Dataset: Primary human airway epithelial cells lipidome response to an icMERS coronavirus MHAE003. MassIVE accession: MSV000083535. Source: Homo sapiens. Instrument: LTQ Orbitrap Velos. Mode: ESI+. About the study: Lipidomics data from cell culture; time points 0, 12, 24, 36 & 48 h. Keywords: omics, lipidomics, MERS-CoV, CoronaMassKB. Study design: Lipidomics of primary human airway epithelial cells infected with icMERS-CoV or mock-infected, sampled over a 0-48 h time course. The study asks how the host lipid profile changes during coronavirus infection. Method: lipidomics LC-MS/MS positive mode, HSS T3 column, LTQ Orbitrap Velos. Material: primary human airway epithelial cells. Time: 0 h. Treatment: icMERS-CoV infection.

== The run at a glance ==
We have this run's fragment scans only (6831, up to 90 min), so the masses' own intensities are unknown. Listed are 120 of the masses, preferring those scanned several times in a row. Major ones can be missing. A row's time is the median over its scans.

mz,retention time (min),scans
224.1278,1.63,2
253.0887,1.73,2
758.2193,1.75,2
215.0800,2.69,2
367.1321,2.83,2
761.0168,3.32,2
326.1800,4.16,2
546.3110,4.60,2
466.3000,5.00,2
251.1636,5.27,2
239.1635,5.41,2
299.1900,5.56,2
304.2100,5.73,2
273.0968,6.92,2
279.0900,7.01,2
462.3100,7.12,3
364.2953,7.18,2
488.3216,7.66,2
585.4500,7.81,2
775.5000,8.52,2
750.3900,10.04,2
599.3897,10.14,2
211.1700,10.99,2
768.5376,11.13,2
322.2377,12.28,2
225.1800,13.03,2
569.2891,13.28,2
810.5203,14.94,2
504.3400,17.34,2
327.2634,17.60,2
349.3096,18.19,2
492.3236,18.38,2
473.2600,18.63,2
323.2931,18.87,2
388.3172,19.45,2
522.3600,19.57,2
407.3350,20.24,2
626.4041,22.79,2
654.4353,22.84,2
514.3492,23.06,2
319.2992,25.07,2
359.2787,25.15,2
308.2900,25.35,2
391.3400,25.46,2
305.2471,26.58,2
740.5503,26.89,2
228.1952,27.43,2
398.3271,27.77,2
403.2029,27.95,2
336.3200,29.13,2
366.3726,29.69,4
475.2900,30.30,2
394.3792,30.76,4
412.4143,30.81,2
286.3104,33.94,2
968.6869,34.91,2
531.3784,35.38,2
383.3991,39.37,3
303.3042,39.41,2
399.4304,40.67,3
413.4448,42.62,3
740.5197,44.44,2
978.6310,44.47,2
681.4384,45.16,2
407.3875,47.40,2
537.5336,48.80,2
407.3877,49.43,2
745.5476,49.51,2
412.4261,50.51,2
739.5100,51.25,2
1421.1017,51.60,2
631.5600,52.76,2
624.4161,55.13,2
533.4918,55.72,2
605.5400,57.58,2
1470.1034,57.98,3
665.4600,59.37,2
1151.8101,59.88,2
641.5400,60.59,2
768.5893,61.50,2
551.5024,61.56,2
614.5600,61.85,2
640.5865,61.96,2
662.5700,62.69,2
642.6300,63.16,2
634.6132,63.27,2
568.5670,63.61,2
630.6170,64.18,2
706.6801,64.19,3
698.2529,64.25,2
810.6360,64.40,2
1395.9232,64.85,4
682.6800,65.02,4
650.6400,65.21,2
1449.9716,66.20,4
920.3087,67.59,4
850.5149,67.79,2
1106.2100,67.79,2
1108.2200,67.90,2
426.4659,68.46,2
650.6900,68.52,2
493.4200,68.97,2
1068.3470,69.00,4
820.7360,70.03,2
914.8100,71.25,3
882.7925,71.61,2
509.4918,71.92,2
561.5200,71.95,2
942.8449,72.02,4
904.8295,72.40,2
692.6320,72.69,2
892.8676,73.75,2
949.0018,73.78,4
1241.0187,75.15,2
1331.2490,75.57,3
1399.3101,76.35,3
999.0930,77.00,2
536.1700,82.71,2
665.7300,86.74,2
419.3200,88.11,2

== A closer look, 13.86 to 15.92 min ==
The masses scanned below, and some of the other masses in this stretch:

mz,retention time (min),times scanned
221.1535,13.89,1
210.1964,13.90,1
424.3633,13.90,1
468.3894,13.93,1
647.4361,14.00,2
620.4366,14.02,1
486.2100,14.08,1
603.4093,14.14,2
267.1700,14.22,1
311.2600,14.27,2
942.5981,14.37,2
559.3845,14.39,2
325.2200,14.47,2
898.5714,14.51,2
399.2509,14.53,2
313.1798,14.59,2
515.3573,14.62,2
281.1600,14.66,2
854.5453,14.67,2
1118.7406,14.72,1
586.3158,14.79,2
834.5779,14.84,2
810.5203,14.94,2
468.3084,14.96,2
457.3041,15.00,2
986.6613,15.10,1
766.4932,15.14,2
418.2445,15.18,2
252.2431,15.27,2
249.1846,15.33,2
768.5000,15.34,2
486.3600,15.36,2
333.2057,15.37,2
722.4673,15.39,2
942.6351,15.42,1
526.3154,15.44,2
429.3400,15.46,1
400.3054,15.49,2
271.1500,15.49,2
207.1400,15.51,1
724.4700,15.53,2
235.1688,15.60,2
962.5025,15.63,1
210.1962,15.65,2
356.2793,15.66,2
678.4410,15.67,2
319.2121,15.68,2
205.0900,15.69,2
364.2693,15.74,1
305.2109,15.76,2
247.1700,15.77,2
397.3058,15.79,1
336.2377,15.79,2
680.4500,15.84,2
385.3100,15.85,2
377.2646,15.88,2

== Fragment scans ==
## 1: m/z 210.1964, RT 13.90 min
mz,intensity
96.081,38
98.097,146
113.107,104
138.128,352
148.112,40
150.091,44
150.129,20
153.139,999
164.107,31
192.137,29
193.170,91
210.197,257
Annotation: Ion C12H24N3+, likely [M+H]+ of C12H23N3; structure open.
Fragment ions: m/z 210.197 precursor | m/z 193.170 C12H21N2+ (loss of NH3) | m/z 153.139 C9H17N2+ (loss of C3H7N) | m/z 138.128 C9H16N+ (loss of C3H8N2) | m/z 113.107 C6H13N2+ (loss of C6H11N) | m/z 98.097 C6H12N+ (loss of C6H12N2)

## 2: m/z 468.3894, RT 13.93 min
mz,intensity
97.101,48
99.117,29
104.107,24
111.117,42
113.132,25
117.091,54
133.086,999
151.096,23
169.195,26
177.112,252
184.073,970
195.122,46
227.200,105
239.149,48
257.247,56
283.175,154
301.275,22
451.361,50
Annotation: By mass alone: 133.086 C6H13O3+, 117.091 C6H13O2+. Candidate ion formulas, none certain: C28H51N3NaO+, score 0.36.

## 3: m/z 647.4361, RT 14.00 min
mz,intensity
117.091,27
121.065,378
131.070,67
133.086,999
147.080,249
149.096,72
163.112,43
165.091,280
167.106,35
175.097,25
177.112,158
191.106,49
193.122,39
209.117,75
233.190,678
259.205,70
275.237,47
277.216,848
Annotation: Ion formula C34H63O11+; adduct and structure open.
Fragment ions: m/z 277.216 C18H29O2+ | m/z 275.237 C19H31O+ | m/z 259.205 C18H27O+ | m/z 233.190 C16H25O+ | m/z 209.117 C12H17O3+ | m/z 191.106 C12H15O2+ | m/z 177.112 C8H17O4+ | m/z 165.091 C10H13O2+ | m/z 163.112 C11H15O+ | m/z 149.096 C10H13O+ | m/z 147.080 C10H11O+ | m/z 133.086 C6H13O3+ | m/z 131.070 C6H11O3+ | m/z 121.065 C8H9O+

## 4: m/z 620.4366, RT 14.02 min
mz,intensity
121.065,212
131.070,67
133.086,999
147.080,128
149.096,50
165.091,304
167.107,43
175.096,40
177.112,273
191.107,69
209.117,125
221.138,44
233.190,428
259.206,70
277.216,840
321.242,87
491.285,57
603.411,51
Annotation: Ion C32H62NO10+, likely [M+NH4]+ of C32H58O10; structure open. Class: Benzene and substituted derivatives.
Fragment ions: m/z 603.411 C32H59O10+ (loss of NH3) | m/z 491.285 C24H43O10+ (loss of C8H19N) | m/z 321.242 C20H33O3+ | m/z 277.216 C18H29O2+ | m/z 259.206 C18H27O+ | m/z 233.190 C16H25O+ | m/z 221.138 C10H21O5+ | m/z 209.117 C12H17O3+ | m/z 191.107 C12H15O2+ | m/z 177.112 C8H17O4+ | m/z 175.096 C8H15O4+ | m/z 167.107 C10H15O2+ | m/z 165.091 C10H13O2+ | m/z 149.096 C10H13O+ | m/z 147.080 C10H11O+ | m/z 133.086 C6H13O3+ | m/z 131.070 C6H11O3+ | m/z 121.065 C8H9O+
Structure candidates for C32H58O10 [M+NH4]+, most likely first: Igepal CA, CC(C)(C)CC(C)(C)c1ccc(OCCOCCOCCOCCOCCOCCOCCOCCOCCO)cc1 0.44 | CCCCCCCCc1ccc(OCCOCCOCCOCCOCCOCCOCCOCCOCCO)cc1 0.14 | something else 0.42

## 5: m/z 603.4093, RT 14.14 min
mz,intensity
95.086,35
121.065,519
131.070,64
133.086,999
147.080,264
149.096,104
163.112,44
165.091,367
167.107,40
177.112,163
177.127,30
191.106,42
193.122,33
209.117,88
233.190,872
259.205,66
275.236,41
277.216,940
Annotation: Level 3: related to the [M+H]+ ion of Nonoxynol-9, CCCCCCCCCc1ccc(OCCOCCOCCOCCOCCOCCOCCOCCOCCO)cc1, with -CH2 (-14.0157 Da). (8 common, 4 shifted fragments) Formula C32H58O10, [M+H]+. Reads as one CH2 fewer (demethylated form or lower homolog). The formula is firmer than the structure.
Fragment ions: m/z 277.216 C18H29O2+ | m/z 233.190 C16H25O+ | m/z 209.117 C12H17O3+ | m/z 177.112 C8H17O4+ | m/z 165.091 C10H13O2+ | m/z 147.080 C10H11O+ | m/z 133.086 C6H13O3+ | m/z 121.065 C8H9O+

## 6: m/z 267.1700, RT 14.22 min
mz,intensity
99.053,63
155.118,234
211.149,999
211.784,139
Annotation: Best ion formula, uncertain: C14H23N2O3+. Much of the strong signal is not assigned to this ion.

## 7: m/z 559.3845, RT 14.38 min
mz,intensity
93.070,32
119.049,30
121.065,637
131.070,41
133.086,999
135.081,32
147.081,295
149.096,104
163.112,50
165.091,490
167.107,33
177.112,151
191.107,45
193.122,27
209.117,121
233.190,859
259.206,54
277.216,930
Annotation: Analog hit: Nonoxynol-9 | CCCCCCCCCc1ccc(OCCOCCOCCOCCOCCOCCOCCOCCOCCO)cc1 | [M+H]+ | delta -58.0419 | -C3H6O. (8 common, 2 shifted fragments) That gives C30H54O9 ([M+H]+). Treat the relationship as a lead only.
Fragment ions: m/z 277.216 C18H29O2+ | m/z 233.190 C16H25O+ | m/z 209.117 C12H17O3+ | m/z 177.112 C8H17O4+ | m/z 165.091 C10H13O2+ | m/z 147.081 C10H11O+ | m/z 133.086 C6H13O3+ | m/z 121.065 C8H9O+

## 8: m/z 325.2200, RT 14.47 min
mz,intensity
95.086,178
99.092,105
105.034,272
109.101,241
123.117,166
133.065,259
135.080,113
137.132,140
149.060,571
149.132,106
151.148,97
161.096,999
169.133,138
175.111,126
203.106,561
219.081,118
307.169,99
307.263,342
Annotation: By mass alone: 151.148 C11H19+, 149.132 C11H17+, 137.132 C10H17+, 135.080 C9H11O+, 123.117 C9H15+, 109.101 C8H13+, 99.092 C5H11N2+, 95.086 C7H11+.

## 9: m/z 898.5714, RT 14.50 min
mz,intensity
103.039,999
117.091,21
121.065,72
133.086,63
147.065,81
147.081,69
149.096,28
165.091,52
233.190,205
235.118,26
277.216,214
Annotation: Ion C44H84NO17+, likely [M+NH4]+ of C44H80O17; structure open.
Fragment ions: m/z 277.216 C18H29O2+ | m/z 233.190 C16H25O+ | m/z 165.091 C10H13O2+ | m/z 147.081 C10H11O+ | m/z 147.065 C6H11O4+ | m/z 133.086 C6H13O3+ | m/z 121.065 C8H9O+ | m/z 103.039 C4H7O3+
Structure candidates for C44H80O17 [M+NH4]+, most likely first: CCCCCCCCc1ccc(OCCOCCOCCOCCOCCOCCOCCOCCOCCOCCOCCOCCOCCOCCOCC(=O)O)cc1 0.26 | CC(C)(C)CC(C)(C)c1ccc(OCCOCCOCCOCCOCCOCCOCCOCCOCCOCCOCCOCCOCCOCCOCC(=O)O)cc1 (in silico) 0.09 | something else 0.65

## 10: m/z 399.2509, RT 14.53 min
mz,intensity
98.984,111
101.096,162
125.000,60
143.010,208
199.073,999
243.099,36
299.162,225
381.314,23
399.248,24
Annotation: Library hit: Tri(butoxyethyl)phosphate; C18H39O7P; [M+H]+; C(C)CCOCCOP(=O)(OCCOCCCC)OCCOCCCC. Compound class: Organic acids and derivatives / Organic phosphoric acids and derivatives.
Fragment ions: m/z 399.248 precursor | m/z 299.162 C12H28O6P+ (*OP(=O)(OCCOCCCC)OCCOCCCC) | m/z 243.099 C8H20O6P+ (loss of C10H20O) | m/z 199.073 C6H16O5P+ | m/z 143.010 C2H8O5P+ | m/z 125.000 C2H6O4P+ | m/z 101.096 C6H13O+ (*CCOCCCC) | m/z 98.984 H4O4P+

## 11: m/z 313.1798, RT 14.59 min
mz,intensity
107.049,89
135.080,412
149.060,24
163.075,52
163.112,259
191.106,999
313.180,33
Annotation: Ion formula C20H25O3+; adduct and structure open.
Fragment ions: m/z 313.180 precursor | m/z 191.106 C12H15O2+ (loss of C8H10O) | m/z 163.112 C11H15O+ (loss of C9H10O2) | m/z 163.075 C10H11O2+ (loss of C10H14O) | m/z 135.080 C9H11O+ (loss of C11H14O2) | m/z 107.049 C7H7O+

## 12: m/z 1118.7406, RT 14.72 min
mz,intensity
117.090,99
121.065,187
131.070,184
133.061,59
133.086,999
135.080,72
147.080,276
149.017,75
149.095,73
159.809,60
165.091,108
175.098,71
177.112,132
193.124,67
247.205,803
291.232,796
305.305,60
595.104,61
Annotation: By mass alone: 133.086 C6H13O3+, 121.065 C8H9O+.

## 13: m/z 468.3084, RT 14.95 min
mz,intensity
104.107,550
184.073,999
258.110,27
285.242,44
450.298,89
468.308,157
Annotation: LPC 14:0, C22H46NO7P, [M+H]+; lysophosphatidylcholine by its class-specific fragments.
Fragment ions: m/z 468.308 precursor | m/z 450.298 C22H45NO6P+ (loss of H2O) | m/z 285.242 C17H33O3+ (loss of C5H14NO4P) | m/z 184.073 C5H15NO4P+ | m/z 104.107 C5H14NO+

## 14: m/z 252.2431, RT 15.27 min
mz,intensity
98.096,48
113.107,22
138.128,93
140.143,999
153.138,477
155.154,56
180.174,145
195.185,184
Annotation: Ion C15H30N3+, likely [M+H]+ of C15H29N3; structure open.
Fragment ions: m/z 195.185 C12H23N2+ (loss of C3H7N) | m/z 180.174 C12H22N+ (loss of C3H8N2) | m/z 155.154 C9H19N2+ (loss of C6H11N) | m/z 153.138 C9H17N2+ (loss of C6H13N) | m/z 140.143 C9H18N+ (loss of C6H12N2) | m/z 138.128 C9H16N+ (loss of C6H14N2) | m/z 98.096 C6H12N+ (loss of C9H18N2)

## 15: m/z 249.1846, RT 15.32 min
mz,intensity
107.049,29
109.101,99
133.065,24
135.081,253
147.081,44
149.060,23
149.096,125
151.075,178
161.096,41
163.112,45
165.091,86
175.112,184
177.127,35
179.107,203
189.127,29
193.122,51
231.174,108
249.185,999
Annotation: Ion C16H25O2+, likely [M+H]+ of C16H24O2; structure open.
Fragment ions: m/z 249.185 precursor | m/z 231.174 C16H23O+ (loss of H2O) | m/z 193.122 C12H17O2+ (loss of C4H8) | m/z 189.127 C13H17O+ (loss of C3H8O) | m/z 179.107 C11H15O2+ (loss of C5H10) | m/z 177.127 C12H17O+ (loss of C4H8O) | m/z 175.112 C12H15O+ (loss of C4H10O) | m/z 165.091 C10H13O2+ (loss of C6H12) | m/z 163.112 C11H15O+ (loss of C5H10O) | m/z 161.096 C11H13O+ (loss of C5H12O) | m/z 151.075 C9H11O2+ (loss of C7H14) | m/z 149.096 C10H13O+ (loss of C6H12O) | m/z 149.060 C9H9O2+ (loss of C7H16) | m/z 147.081 C10H11O+ (loss of C6H14O) | m/z 135.081 C9H11O+ (loss of C7H14O) | m/z 133.065 C9H9O+ (loss of C7H16O) | m/z 109.101 C8H13+ (loss of C8H12O2) | m/z 107.049 C7H7O+ (loss of C9H18O)

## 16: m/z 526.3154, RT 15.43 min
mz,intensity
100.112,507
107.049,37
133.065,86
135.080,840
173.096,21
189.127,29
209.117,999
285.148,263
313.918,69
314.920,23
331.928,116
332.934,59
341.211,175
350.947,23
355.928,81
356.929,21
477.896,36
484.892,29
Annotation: Ion formula C31H44NO6+; adduct and structure open. Class: Benzene and substituted derivatives.
Fragment ions: m/z 341.211 C22H29O3+ (loss of C9H15NO3) | m/z 285.148 C18H21O3+ | m/z 209.117 C12H17O3+ | m/z 135.080 C9H11O+ | m/z 133.065 C9H9O+

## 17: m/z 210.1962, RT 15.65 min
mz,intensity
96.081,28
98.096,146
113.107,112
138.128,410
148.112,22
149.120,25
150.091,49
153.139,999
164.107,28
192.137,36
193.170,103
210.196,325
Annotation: Ion C12H24N3+, likely [M+H]+ of C12H23N3; structure open.
Fragment ions: m/z 210.196 precursor | m/z 193.170 C12H21N2+ (loss of NH3) | m/z 153.139 C9H17N2+ (loss of C3H7N) | m/z 138.128 C9H16N+ (loss of C3H8N2) | m/z 113.107 C6H13N2+ (loss of C6H11N) | m/z 98.096 C6H12N+ (loss of C6H12N2)

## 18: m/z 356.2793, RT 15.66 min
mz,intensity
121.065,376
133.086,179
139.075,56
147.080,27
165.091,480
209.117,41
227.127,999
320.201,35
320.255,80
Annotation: Ion formula C20H38NO4+; adduct and structure open. Class: Benzene and substituted derivatives.
Fragment ions: m/z 227.127 C12H19O4+ (loss of C8H19N) | m/z 165.091 C10H13O2+ | m/z 139.075 C8H11O2+ | m/z 121.065 C8H9O+

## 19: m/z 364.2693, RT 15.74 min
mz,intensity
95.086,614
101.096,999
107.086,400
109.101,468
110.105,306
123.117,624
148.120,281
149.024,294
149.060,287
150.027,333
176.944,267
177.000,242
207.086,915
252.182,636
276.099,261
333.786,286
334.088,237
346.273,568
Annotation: Candidate ion formulas, none certain: C18H38NO6+, score 0.59. The first would be C18H34O6 as [M+NH4]+. Under C18H38NO6+: peaks explained: 252.182 C11H26NO5+, 207.086 C8H15O6+, 149.060 C9H9O2+, 123.117 C9H15+, 109.101 C8H13+, 107.086 C8H11+, 101.096 C6H13O+, 95.086 C7H11+.

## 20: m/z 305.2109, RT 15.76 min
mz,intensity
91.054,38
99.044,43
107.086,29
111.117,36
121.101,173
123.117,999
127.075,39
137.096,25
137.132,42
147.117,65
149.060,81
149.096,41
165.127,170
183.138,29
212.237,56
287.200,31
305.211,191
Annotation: Ion formula C19H29O3+; adduct and structure open.
Fragment ions: m/z 305.211 precursor | m/z 165.127 C11H17O+ (loss of C8H12O2) | m/z 149.096 C10H13O+ (loss of C9H16O2) | m/z 149.060 C9H9O2+ (loss of C10H20O) | m/z 147.117 C11H15+ (loss of C8H14O3) | m/z 137.132 C10H17+ (loss of C9H12O3) | m/z 123.117 C9H15+ (loss of C10H14O3) | m/z 121.101 C9H13+ (loss of C10H16O3) | m/z 99.044 C5H7O2+

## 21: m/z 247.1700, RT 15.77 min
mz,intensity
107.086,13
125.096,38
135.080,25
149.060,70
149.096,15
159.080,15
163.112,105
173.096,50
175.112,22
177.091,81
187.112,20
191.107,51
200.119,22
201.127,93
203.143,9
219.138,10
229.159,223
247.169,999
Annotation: Ion C16H23O2+, likely [M+H]+ of C16H22O2; structure open.
Fragment ions: m/z 247.169 precursor | m/z 229.159 C16H21O+ (loss of H2O) | m/z 219.138 C14H19O2+ (loss of C2H4) | m/z 203.143 C14H19O+ (loss of C2H4O) | m/z 201.127 C14H17O+ (loss of C2H6O) | m/z 191.107 C12H15O2+ (loss of C4H8) | m/z 187.112 C13H15O+ (loss of C3H8O) | m/z 177.091 C11H13O2+ (loss of C5H10) | m/z 175.112 C12H15O+ (loss of C4H8O) | m/z 173.096 C12H13O+ (loss of C4H10O) | m/z 163.112 C11H15O+ (loss of C5H8O) | m/z 159.080 C11H11O+ (loss of C5H12O) | m/z 149.096 C10H13O+ (loss of C6H10O) | m/z 149.060 C9H9O2+ (loss of C7H14) | m/z 135.080 C9H11O+ (loss of C7H12O) | m/z 125.096 C8H13O+ (loss of C8H10O) | m/z 107.086 C8H11+ (loss of C8H12O2)

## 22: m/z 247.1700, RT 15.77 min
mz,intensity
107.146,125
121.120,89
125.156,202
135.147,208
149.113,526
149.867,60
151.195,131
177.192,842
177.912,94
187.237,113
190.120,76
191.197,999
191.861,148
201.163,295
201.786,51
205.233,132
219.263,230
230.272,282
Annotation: Ion formula C16H23O2+; adduct and structure open. This scan alone may not settle the call. Much of the strong signal is not assigned to this ion.

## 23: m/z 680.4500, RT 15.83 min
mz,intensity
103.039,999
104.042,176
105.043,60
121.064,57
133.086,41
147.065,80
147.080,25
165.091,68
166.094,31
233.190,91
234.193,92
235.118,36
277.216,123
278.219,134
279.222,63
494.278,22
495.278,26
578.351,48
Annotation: Best ion formula, uncertain: C34H64NO12+. The selected precursor is its M+2 isotope peak.

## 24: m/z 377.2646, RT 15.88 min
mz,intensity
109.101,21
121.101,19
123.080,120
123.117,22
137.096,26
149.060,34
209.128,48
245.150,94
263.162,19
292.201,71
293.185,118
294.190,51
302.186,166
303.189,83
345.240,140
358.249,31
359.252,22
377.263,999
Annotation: Mass differences fit CH4O to 345.240. By mass alone: 137.096 C9H13O+, 123.117 C9H15+, 123.080 C8H11O+, 121.101 C9H13+, 109.101 C8H13+.

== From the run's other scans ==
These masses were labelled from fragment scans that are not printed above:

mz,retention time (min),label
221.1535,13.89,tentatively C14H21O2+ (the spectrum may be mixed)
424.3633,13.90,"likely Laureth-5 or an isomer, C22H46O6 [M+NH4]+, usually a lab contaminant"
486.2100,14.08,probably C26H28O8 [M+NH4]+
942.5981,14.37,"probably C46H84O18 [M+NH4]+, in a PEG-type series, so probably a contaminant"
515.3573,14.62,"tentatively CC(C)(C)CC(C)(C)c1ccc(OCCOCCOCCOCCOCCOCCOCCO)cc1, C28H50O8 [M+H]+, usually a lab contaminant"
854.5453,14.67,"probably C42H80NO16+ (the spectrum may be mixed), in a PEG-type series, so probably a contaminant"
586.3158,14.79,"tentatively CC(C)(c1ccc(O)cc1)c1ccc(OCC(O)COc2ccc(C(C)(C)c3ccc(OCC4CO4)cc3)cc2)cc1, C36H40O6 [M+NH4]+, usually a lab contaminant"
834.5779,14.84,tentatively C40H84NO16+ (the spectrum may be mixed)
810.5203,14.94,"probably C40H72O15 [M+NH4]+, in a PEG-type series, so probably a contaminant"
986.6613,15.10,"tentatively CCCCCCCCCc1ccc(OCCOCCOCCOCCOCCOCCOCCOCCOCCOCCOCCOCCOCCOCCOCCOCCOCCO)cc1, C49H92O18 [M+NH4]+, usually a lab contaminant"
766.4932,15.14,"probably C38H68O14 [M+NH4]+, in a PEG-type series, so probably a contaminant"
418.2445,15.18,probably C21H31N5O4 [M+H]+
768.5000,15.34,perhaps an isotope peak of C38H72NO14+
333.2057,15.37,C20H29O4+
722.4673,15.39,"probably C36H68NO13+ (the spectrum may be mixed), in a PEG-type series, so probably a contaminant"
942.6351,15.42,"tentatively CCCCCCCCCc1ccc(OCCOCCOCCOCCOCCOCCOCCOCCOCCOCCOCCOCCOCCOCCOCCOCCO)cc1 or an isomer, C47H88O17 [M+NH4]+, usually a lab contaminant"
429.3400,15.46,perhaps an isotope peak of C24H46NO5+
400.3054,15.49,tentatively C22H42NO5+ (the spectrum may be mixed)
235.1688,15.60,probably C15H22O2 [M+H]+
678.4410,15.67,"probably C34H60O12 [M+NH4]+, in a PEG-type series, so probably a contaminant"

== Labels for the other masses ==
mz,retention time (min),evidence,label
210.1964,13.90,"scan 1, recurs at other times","probably C12H23N3 [M+H]+ (perhaps background, or a peak's tail)"
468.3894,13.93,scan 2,no label
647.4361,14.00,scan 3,C34H63O11+
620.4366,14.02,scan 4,probably C32H58O10 [M+NH4]+
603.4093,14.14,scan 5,probably C32H58O10 [M+H]+
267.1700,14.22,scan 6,tentatively C14H23N2O3+ (the spectrum may be mixed)
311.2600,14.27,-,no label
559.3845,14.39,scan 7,probably C30H54O9 [M+H]+
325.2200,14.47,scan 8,no label
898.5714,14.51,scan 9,"probably C44H80O17 [M+NH4]+, in a PEG-type series, so probably a contaminant"
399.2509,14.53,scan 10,"putatively Tri(butoxyethyl)phosphate, C18H39O7P [M+H]+, usually a lab contaminant"
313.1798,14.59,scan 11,C20H25O3+
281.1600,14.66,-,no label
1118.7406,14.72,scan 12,no label
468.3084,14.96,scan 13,"LPC 14:0, C22H46NO7P [M+H]+"
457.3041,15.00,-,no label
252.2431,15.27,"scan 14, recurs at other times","probably C15H29N3 [M+H]+ (perhaps background, or a peak's tail)"
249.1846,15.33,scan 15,probably C16H24O2 [M+H]+
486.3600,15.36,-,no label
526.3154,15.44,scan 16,C31H44NO6+
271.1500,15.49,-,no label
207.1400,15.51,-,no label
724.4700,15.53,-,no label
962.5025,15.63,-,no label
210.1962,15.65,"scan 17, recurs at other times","probably C12H23N3 [M+H]+ (perhaps background, or a peak's tail)"
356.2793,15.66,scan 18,C20H38NO4+
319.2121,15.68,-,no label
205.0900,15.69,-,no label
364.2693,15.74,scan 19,no label
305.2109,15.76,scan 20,C19H29O3+
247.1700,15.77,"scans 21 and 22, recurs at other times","probably C16H22O2 [M+H]+ (perhaps background, or a peak's tail)"
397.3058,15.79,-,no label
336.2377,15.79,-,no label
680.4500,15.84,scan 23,perhaps an isotope peak of C34H64NO12+
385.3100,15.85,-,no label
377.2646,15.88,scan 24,no label